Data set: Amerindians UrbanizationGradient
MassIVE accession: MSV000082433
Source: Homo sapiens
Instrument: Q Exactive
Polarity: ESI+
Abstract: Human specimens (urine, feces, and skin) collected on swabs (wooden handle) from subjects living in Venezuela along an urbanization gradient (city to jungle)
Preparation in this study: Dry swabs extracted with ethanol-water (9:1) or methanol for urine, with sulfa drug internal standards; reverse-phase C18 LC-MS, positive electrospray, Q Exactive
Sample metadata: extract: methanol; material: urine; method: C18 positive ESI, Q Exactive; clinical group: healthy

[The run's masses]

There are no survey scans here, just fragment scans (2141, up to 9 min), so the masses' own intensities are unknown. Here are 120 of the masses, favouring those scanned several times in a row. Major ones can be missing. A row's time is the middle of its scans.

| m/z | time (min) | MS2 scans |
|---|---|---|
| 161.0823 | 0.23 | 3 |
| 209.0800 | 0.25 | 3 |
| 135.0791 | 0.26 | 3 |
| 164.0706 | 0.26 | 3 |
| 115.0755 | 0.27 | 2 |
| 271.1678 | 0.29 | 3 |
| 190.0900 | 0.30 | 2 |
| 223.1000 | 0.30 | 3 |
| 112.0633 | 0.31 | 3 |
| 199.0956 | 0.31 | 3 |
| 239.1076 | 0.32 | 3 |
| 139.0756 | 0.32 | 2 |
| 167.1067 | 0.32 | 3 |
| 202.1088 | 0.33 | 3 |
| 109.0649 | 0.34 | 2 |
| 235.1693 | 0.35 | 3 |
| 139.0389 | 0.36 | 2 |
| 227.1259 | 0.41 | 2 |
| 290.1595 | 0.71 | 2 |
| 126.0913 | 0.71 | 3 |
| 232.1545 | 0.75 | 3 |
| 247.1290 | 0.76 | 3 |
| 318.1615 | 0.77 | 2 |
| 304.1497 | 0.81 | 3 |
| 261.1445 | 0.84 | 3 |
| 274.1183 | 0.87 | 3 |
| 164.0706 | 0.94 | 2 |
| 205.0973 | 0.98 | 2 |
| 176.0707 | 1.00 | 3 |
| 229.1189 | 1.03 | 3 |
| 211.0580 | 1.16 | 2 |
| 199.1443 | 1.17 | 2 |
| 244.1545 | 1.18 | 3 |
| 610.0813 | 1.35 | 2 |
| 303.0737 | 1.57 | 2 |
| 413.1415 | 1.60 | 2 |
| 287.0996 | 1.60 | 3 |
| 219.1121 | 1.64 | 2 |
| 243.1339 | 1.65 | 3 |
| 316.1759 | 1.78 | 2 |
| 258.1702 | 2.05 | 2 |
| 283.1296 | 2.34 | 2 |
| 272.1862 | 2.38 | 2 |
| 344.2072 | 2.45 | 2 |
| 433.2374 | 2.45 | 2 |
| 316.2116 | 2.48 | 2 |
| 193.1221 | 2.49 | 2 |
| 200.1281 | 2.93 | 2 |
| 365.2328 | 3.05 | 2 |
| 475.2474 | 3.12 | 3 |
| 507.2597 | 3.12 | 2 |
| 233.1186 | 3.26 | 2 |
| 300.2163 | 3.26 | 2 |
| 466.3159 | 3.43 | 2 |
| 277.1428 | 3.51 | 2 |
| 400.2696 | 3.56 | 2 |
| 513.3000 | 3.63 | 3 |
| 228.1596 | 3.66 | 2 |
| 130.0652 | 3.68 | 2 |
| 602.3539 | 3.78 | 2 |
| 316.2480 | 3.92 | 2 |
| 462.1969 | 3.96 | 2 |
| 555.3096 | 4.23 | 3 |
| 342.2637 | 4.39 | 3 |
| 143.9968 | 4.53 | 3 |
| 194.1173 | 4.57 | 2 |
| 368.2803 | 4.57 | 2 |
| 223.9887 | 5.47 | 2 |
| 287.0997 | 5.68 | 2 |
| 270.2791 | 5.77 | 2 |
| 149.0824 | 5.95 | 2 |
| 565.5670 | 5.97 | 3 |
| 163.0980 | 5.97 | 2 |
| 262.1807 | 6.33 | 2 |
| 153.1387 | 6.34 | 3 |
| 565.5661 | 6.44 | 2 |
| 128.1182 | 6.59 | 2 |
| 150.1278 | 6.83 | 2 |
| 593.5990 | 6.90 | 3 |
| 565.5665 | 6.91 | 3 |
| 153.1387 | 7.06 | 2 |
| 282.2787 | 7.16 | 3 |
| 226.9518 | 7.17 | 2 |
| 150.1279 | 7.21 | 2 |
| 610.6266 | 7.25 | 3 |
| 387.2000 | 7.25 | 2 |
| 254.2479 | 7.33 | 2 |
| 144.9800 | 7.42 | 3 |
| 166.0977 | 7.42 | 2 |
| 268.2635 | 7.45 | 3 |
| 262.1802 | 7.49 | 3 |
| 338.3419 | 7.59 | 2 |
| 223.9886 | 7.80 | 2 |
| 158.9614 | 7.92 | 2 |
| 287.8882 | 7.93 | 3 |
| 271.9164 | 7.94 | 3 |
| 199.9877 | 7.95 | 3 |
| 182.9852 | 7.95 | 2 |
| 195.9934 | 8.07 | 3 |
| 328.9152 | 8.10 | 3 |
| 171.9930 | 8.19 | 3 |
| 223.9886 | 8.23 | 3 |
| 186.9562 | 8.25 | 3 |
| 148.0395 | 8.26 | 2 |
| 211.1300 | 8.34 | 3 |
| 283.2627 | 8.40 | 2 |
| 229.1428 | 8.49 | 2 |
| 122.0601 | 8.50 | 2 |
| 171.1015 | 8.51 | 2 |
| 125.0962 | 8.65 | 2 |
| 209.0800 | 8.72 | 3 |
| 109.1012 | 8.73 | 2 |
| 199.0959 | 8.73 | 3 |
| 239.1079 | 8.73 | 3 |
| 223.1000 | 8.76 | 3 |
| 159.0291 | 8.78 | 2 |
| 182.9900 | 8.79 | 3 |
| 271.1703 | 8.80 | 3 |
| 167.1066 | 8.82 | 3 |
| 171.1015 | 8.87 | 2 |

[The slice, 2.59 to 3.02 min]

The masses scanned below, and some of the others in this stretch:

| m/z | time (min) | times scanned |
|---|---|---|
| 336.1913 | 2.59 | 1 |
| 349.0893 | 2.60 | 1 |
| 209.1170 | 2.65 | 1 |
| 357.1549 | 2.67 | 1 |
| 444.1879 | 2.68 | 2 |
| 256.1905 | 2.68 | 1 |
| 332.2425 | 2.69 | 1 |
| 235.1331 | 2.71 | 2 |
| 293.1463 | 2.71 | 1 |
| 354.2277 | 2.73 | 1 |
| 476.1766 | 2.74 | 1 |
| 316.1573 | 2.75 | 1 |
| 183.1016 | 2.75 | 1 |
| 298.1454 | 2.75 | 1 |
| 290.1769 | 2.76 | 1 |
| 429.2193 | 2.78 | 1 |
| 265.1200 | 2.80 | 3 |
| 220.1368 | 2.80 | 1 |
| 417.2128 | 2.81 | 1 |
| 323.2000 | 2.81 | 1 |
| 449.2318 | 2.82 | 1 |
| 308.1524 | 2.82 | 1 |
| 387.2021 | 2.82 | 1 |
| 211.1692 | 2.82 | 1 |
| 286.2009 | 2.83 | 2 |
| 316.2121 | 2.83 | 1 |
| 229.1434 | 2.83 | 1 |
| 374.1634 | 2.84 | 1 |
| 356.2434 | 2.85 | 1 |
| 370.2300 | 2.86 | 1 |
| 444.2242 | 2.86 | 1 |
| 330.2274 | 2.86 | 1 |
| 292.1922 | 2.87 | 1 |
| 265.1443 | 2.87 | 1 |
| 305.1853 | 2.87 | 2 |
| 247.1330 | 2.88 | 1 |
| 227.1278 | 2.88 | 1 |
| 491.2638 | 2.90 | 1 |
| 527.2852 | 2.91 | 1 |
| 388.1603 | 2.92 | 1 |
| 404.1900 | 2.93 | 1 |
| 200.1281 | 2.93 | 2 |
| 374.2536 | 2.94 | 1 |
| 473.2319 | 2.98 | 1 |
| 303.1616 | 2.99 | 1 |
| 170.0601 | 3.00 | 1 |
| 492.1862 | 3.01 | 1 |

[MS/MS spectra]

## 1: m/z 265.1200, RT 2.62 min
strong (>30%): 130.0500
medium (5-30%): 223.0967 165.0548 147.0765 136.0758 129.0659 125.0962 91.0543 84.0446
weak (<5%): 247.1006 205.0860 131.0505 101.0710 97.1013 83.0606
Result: Phenylacetylglutamine, C13H16N2O4, [M+H]+, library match (level 2). SMILES NC(=O)CCC(NC(=O)Cc1ccccc1)C(=O)O.
Peak formulas, by exact mass:
  83.0606 C4H7N2+
  84.0446 C4H6NO+
  91.0543 C7H7+ benzyl/tropylium
  101.0710 C4H9N2O+
  129.0659 C5H9N2O2+
  130.0500 C5H8NO3+ (*C(CCC(N)=O)C(=O)O)
  136.0758 C8H10NO+ (*NC(=O)Cc1ccccc1)
  147.0765 C5H11N2O3+ (*NC(CCC(N)=O)C(=O)O)

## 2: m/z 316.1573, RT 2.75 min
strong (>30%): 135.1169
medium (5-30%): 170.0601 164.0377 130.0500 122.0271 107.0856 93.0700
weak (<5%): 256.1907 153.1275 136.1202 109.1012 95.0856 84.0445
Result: Best ion formula, uncertain: C15H26NO4S+. Confidence 0.77.
Peak formulas, by exact mass:
  93.0700 C7H9+
  107.0856 C8H11+
  122.0271 C3H8NO2S+
  130.0500 C5H8NO3+
  135.1169 C10H15+
  164.0377 C5H10NO3S+
  170.0601 C11H8NO+

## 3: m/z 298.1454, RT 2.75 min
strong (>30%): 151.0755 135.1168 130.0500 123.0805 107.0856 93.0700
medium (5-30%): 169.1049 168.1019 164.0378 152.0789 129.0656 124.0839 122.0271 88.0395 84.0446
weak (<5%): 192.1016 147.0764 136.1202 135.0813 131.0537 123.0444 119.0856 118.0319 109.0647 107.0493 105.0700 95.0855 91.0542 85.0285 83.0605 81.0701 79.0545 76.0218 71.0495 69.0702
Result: Fragments with one fitting formula: 135.1168 C10H15+, 130.0500 C5H8NO3+, 107.0856 C8H11+, 93.0700 C7H9+, 88.0395 C3H6NO2+, 84.0446 C4H6NO+. Possible markers: 84.0446 (glutamate or glutamine fragment). Tentative formulas, best first: C18H20NO3+ 0.12. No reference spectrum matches.

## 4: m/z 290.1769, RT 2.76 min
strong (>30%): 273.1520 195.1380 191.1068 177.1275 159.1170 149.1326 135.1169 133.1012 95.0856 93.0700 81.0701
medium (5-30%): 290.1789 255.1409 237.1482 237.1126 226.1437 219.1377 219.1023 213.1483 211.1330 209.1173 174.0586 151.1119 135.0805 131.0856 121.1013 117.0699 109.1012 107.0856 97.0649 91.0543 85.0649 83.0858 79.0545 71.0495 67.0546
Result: Best ion formula, uncertain: C14H28NO3S+. A better scan would help confirm this. Confidence 0.70.
Peak formulas, by exact mass:
  67.0546 C5H7+
  71.0495 C4H7O+
  79.0545 C6H7+
  81.0701 C6H9+
  83.0858 C6H11+
  85.0649 C5H9O+
  91.0543 C7H7+
  93.0700 C7H9+
  95.0856 C7H11+
  97.0649 C6H9O+
  107.0856 C8H11+
  109.1012 C8H13+
  117.0699 C9H9+
  121.1013 C9H13+
  131.0856 C10H11+
  133.1012 C10H13+
  135.0805 C9H11O+
  135.1169 C10H15+
  149.1326 C11H17+
  151.1119 C10H15O+
  159.1170 C12H15+
  174.0586 C7H12NO2S+
  177.1275 C12H17O+
  195.1380 C12H19O2+
  211.1330 C12H19O3+
  213.1483 C12H21O3+
  226.1437 C12H20NO3+
  255.1409 C14H23O2S+
  273.1520 C14H25O3S+
  290.1789 C14H28NO3S+ (precursor)

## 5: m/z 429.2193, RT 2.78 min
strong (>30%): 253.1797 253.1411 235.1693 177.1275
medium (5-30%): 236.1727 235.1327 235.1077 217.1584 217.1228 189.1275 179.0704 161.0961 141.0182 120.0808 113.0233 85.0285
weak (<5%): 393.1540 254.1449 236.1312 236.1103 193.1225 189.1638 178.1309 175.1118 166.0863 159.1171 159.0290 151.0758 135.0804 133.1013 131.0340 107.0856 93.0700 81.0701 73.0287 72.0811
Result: Fragments with one fitting formula: 120.0808 C8H10N+, 113.0233 C5H5O3+, 85.0285 C4H5O2+. Possible markers: 120.0808 (phenylalanine immonium). No confident formula. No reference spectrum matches.

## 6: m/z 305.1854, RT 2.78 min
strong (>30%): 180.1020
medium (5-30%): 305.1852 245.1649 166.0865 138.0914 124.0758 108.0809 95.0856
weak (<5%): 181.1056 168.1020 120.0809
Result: Ion formula C17H25N2O3+; adduct and structure open. Confidence 0.98.
Peak formulas, by exact mass:
  95.0856 C7H11+
  108.0809 C7H10N+
  124.0758 C7H10NO+
  138.0914 C8H12NO+
  166.0865 C9H12NO2+
  180.1020 C10H14NO2+
  245.1649 C15H21N2O+
  305.1852 C17H25N2O3+ (precursor)

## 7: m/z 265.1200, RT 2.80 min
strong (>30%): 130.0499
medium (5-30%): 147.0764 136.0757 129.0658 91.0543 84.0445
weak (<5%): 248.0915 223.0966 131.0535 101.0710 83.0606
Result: Neutral formula C13H16N2O4 ([M+H]+); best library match Phenylacetylglutamine, SMILES c1ccccc1CC(=O)NC(CCC(N)=O)C(=O)O.
Peak formulas, by exact mass:
  83.0606 C4H7N2+
  84.0445 C4H6NO+
  91.0543 C7H7+ benzyl/tropylium
  101.0710 C4H9N2O+
  129.0658 C5H9N2O2+
  130.0499 C5H8NO3+ (*C(CCC(N)=O)C(=O)O)
  136.0757 C8H10NO+ (*NC(=O)Cc1ccccc1)
  147.0764 C5H11N2O3+ (*NC(CCC(N)=O)C(=O)O)
  248.0915 C13H14NO4+

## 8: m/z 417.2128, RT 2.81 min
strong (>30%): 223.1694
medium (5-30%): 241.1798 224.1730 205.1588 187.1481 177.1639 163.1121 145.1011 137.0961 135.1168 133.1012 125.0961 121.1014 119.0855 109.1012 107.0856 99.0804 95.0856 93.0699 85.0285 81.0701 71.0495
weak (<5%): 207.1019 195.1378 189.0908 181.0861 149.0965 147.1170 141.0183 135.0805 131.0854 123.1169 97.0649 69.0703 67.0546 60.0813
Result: C20H33O9+; most likely C20H32O9 as [M+H]+. No structure assigned. Confidence 0.75.
Peak formulas, by exact mass:
  67.0546 C5H7+
  71.0495 C4H7O+
  81.0701 C6H9+
  85.0285 C4H5O2+
  93.0699 C7H9+
  95.0856 C7H11+
  99.0804 C6H11O+
  107.0856 C8H11+
  109.1012 C8H13+
  119.0855 C9H11+
  121.1014 C9H13+
  125.0961 C8H13O+
  133.1012 C10H13+
  135.1168 C10H15+
  137.0961 C9H13O+
  141.0183 C6H5O4+
  145.1011 C11H13+
  163.1121 C11H15O+
  177.1639 C13H21+
  187.1481 C14H19+
  189.0908 C12H13O2+
  205.1588 C14H21O+
  207.1019 C12H15O3+
  223.1694 C14H23O2+
  241.1798 C14H25O3+

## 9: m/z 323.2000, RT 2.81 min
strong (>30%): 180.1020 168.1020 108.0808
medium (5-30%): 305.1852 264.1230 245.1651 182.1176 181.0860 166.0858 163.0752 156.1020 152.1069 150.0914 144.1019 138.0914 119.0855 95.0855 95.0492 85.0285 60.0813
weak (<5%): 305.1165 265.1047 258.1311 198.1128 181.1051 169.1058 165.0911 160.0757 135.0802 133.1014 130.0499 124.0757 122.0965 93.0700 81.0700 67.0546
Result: Fragments with one fitting formula: 119.0855 C9H11+, 108.0808 C7H10N+, 95.0855 C7H11+, 85.0285 C4H5O2+, 60.0813 C3H10N+. Possible markers: 85.0285 (the acylcarnitine marker). No confident formula. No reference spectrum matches.

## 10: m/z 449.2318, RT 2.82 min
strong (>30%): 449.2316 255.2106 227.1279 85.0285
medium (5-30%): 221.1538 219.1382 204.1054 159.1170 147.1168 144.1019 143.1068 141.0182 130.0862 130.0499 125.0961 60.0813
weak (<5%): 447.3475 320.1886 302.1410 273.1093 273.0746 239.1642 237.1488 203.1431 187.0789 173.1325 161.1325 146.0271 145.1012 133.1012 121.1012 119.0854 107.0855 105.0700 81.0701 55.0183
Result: C20H37N2O7S+; most likely C20H36N2O7S as [M+H]+. No structure assigned. Confidence 0.83.
Peak formulas, by exact mass:
  60.0813 C3H10N+
  85.0285 C4H5O2+
  125.0961 C8H13O+
  130.0499 C5H8NO3+
  130.0862 C6H12NO2+
  141.0182 C6H5O4+
  143.1068 C8H15O2+
  144.1019 C7H14NO2+
  145.1012 C11H13+
  147.1168 C11H15+
  159.1170 C12H15+
  161.1325 C12H17+
  173.1325 C13H17+
  187.0789 C9H15O2S+
  203.1431 C14H19O+
  204.1054 C9H18NO2S+
  219.1382 C14H19O2+
  221.1538 C14H21O2+
  227.1279 C12H19O4+
  237.1488 C14H21O3+
  255.2106 C19H27+
  449.2316 C20H37N2O7S+ (precursor)
Ranked candidates for C20H36N2O7S [M+H]+:
  CCCCCC(CC(=O)OC(CC(=O)[O-])C[N+](C)(C)C)SCC(NC(C)=O)C(=O)O (in silico) 0.11
  none of these 0.89

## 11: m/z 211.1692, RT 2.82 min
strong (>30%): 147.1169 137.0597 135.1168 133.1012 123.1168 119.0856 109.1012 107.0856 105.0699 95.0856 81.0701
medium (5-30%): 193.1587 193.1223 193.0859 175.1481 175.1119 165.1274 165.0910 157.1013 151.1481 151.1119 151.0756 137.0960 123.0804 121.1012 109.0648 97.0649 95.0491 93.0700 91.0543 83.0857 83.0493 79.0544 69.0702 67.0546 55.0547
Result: C13H23O2+; most likely C13H22O2 as [M+H]+. No structure assigned. Confidence 0.79.
Peak formulas, by exact mass:
  55.0547 C4H7+
  67.0546 C5H7+
  69.0702 C5H9+
  79.0544 C6H7+
  81.0701 C6H9+
  83.0493 C5H7O+
  83.0857 C6H11+
  91.0543 C7H7+
  93.0700 C7H9+
  95.0491 C6H7O+
  95.0856 C7H11+
  97.0649 C6H9O+
  105.0699 C8H9+
  107.0856 C8H11+
  109.0648 C7H9O+
  109.1012 C8H13+
  121.1012 C9H13+
  123.0804 C8H11O+
  123.1168 C9H15+
  133.1012 C10H13+
  135.1168 C10H15+
  137.0960 C9H13O+
  147.1169 C11H15+
  151.1119 C10H15O+
  151.1481 C11H19+
  165.1274 C11H17O+
  175.1481 C13H19+
  193.1587 C13H21O+

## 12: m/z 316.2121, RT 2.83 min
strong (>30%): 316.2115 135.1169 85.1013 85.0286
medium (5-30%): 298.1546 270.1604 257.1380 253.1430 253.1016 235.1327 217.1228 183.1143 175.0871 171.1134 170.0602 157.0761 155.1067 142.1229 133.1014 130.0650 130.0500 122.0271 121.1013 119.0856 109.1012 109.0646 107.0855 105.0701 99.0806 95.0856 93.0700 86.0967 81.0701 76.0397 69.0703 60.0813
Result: CAR 9:1;O, C16H29NO5, [M+H]+; acylcarnitine by its class-specific fragments.
Peak formulas, by exact mass:
  60.0813 C3H10N+
  69.0703 C5H9+
  76.0397 C2H6NO2+
  81.0701 C6H9+
  85.0286 C4H5O2+
  85.1013 C6H13+
  86.0967 C5H12N+
  93.0700 C7H9+
  95.0856 C7H11+
  99.0806 C6H11O+
  105.0701 C8H9+
  107.0855 C8H11+
  109.0646 C7H9O+
  109.1012 C8H13+
  119.0856 C9H11+
  121.1013 C9H13+
  130.0500 C5H8NO3+
  130.0650 C9H8N+
  133.1014 C10H13+
  135.1169 C10H15+
  142.1229 C8H16NO+
  155.1067 C9H15O2+
  217.1228 C14H17O2+
  235.1327 C14H19O3+
  253.1430 C14H21O4+
  257.1380 C13H21O5+
  316.2115 C16H30NO5+ (precursor)

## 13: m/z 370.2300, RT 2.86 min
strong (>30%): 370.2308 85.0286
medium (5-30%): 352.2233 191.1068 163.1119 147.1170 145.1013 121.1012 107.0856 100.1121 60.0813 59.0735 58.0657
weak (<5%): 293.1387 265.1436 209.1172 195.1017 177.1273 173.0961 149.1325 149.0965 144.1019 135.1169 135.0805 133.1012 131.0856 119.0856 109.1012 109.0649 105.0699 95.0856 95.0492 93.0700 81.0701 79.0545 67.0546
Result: Fragments with one fitting formula: 149.1325 C11H17+, 149.0965 C10H13O+, 147.1170 C11H15+, 145.1013 C11H13+, 135.1169 C10H15+, 133.1012 C10H13+, 131.0856 C10H11+, 121.1012 C9H13+, 119.0856 C9H11+, 109.1012 C8H13+, 107.0856 C8H11+, 105.0699 C8H9+, 100.1121 C6H14N+, 95.0856 C7H11+, 95.0492 C6H7O+, 93.0700 C7H9+, 85.0286 C4H5O2+, 81.0701 C6H9+, 79.0545 C6H7+, 67.0546 C5H7+, 60.0813 C3H10N+, 58.0657 C3H8N+. Possible markers: 85.0286 (the acylcarnitine marker). No confident formula. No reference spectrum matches.

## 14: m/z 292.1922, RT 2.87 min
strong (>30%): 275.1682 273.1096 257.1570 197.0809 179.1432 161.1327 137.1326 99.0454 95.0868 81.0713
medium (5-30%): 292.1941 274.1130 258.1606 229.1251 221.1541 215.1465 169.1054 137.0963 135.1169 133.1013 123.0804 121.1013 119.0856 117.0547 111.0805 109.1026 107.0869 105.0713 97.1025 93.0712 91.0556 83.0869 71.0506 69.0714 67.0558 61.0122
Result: Fragments with one fitting formula: 161.1327 C12H17+, 137.1326 C10H17+, 137.0963 C9H13O+, 135.1169 C10H15+, 133.1013 C10H13+, 121.1013 C9H13+, 119.0856 C9H11+, 117.0547 C5H9O3+. No confident formula. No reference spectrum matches.

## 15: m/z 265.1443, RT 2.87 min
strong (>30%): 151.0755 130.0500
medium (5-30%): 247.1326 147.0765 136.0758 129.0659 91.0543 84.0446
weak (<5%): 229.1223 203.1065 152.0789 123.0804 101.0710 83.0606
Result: [M+H]+ of C15H20O4; a weak lead is Gamma-CEHC, Cc1c(O)cc2c(c1C)OC(C)(CCC(=O)O)CC2 or something close to it. Confidence 0.54.
Peak formulas, by exact mass:
  91.0543 C7H7+
  151.0755 C9H11O2+
  247.1326 C15H19O3+
Ranked candidates for C15H20O4 [M+H]+:
  Gamma-CEHC, Cc1c(O)cc2c(c1C)OC(C)(CCC(=O)O)CC2 0.30
  Cc1cc(O)c(C)c2c1OC(C)(CCC(=O)O)CC2 0.09
  none of these 0.61

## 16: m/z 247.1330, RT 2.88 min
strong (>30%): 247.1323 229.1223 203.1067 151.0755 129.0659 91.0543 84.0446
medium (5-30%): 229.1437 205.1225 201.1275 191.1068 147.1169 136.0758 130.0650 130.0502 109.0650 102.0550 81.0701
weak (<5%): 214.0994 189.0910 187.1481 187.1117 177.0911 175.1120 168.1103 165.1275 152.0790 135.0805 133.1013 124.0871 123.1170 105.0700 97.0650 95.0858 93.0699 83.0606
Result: Appears at about the same time as scan 15, and together they fit one molecule, C15H20O4, as [M+H]+ there and [M+H-H2O]+ here. [M+H-H2O]+ of C15H20O4; a weak lead is Gamma-CEHC, Cc1c(O)cc2c(c1C)OC(C)(CCC(=O)O)CC2 or something close to it. Confidence 0.52.
Peak formulas, by exact mass:
  81.0701 C6H9+
  91.0543 C7H7+
  97.0650 C6H9O+
  109.0650 C7H9O+
  147.1169 C11H15+
  151.0755 C9H11O2+
  175.1120 C12H15O+
  187.1117 C13H15O+
  189.0910 C12H13O2+
  191.1068 C12H15O2+
  201.1275 C14H17O+
  203.1067 C13H15O2+
  205.1225 C13H17O2+
  229.1223 C15H17O2+
  247.1323 C15H19O3+ (precursor)
Ranked candidates for C15H20O4 [M+H-H2O]+:
  Gamma-CEHC, Cc1c(O)cc2c(c1C)OC(C)(CCC(=O)O)CC2 0.24
  Cc1cc(O)c(C)c2c1OC(C)(CCC(=O)O)CC2 0.12
  Cc1cc2c(c(C)c1O)CCC(C)(CCC(=O)O)O2 0.09
  none of these 0.55

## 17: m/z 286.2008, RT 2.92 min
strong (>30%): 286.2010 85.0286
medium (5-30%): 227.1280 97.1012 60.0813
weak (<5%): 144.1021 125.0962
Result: Ion formula C15H28NO4+; adduct and structure open. Confidence 1.00. Class: Fatty Acyls.
Peak formulas, by exact mass:
  60.0813 C3H10N+
  85.0286 C4H5O2+
  97.1012 C7H13+
  227.1280 C12H19O4+
  286.2010 C15H28NO4+ (precursor)

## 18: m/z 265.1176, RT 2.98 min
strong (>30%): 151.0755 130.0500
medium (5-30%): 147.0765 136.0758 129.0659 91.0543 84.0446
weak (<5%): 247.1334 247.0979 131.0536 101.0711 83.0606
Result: Level 2: Phenylacetylglutamine | C13H16N2O4 | [M+H]+ | NC(=O)CCC(NC(=O)Cc1ccccc1)C(=O)O.
Peak formulas, by exact mass:
  83.0606 C4H7N2+
  84.0446 C4H6NO+
  91.0543 C7H7+ benzyl/tropylium
  101.0711 C4H9N2O+
  129.0659 C5H9N2O2+
  130.0500 C5H8NO3+ (*C(CCC(N)=O)C(=O)O)
  136.0758 C8H10NO+ (*NC(=O)Cc1ccccc1)
  147.0765 C5H11N2O3+ (*NC(CCC(N)=O)C(=O)O)

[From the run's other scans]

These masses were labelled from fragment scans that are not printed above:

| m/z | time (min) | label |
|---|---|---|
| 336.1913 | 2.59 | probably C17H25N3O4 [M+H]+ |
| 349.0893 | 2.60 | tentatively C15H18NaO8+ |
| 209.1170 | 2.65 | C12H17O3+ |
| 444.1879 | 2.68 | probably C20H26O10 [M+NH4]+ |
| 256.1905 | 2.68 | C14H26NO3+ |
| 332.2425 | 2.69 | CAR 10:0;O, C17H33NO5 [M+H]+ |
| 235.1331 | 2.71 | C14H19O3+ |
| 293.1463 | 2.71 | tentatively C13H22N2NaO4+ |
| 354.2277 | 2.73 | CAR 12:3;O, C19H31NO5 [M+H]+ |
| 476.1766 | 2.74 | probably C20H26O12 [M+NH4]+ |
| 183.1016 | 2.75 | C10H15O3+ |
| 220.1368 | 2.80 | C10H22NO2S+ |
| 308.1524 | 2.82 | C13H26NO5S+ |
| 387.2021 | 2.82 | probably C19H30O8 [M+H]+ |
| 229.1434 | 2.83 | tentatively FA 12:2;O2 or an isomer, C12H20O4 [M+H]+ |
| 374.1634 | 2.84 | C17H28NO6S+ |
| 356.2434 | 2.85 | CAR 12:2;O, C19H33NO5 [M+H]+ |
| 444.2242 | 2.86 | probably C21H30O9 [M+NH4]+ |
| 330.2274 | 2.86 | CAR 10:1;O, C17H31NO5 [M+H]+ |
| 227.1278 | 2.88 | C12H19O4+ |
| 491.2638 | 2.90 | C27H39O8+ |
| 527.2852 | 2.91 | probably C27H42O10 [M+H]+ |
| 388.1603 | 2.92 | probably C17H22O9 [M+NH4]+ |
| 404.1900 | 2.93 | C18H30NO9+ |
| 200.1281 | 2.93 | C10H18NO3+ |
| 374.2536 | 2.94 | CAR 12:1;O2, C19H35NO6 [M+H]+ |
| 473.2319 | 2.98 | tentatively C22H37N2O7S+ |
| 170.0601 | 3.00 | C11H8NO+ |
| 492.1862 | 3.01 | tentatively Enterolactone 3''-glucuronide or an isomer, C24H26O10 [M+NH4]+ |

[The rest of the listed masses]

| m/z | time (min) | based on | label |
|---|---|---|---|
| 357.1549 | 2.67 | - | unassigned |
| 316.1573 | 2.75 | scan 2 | tentatively C15H26NO4S+ |
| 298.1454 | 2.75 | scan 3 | unassigned |
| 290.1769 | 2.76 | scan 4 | tentatively C14H28NO3S+ |
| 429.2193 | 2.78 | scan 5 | unassigned |
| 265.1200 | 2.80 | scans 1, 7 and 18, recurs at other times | putatively Phenylacetylglutamine, C13H16N2O4 [M+H]+ (perhaps background, or a peak's tail) |
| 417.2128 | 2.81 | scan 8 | probably C20H32O9 [M+H]+ |
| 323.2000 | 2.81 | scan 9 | unassigned |
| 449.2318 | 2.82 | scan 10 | probably C20H36N2O7S [M+H]+ |
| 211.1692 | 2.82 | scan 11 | probably C13H22O2 [M+H]+ |
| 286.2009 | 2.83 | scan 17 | C15H28NO4+ |
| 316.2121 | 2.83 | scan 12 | CAR 9:1;O, C16H29NO5 [M+H]+ |
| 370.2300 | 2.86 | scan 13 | unassigned |
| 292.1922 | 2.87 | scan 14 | unassigned |
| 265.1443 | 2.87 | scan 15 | tentatively Gamma-CEHC or an isomer, C15H20O4 [M+H]+ |
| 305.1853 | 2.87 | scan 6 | C17H25N2O3+ |
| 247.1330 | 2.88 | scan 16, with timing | probably [M+H-H2O]+ of the molecule that gives 265.1443 (tentatively Gamma-CEHC or an isomer) |
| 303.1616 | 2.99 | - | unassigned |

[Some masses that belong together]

- At 2.87 min, 2 masses probably come from one molecule, tentatively Gamma-CEHC or an isomer (C15H20O4): 265.1443 [M+H]+ and 247.1330 [M+H-H2O]+.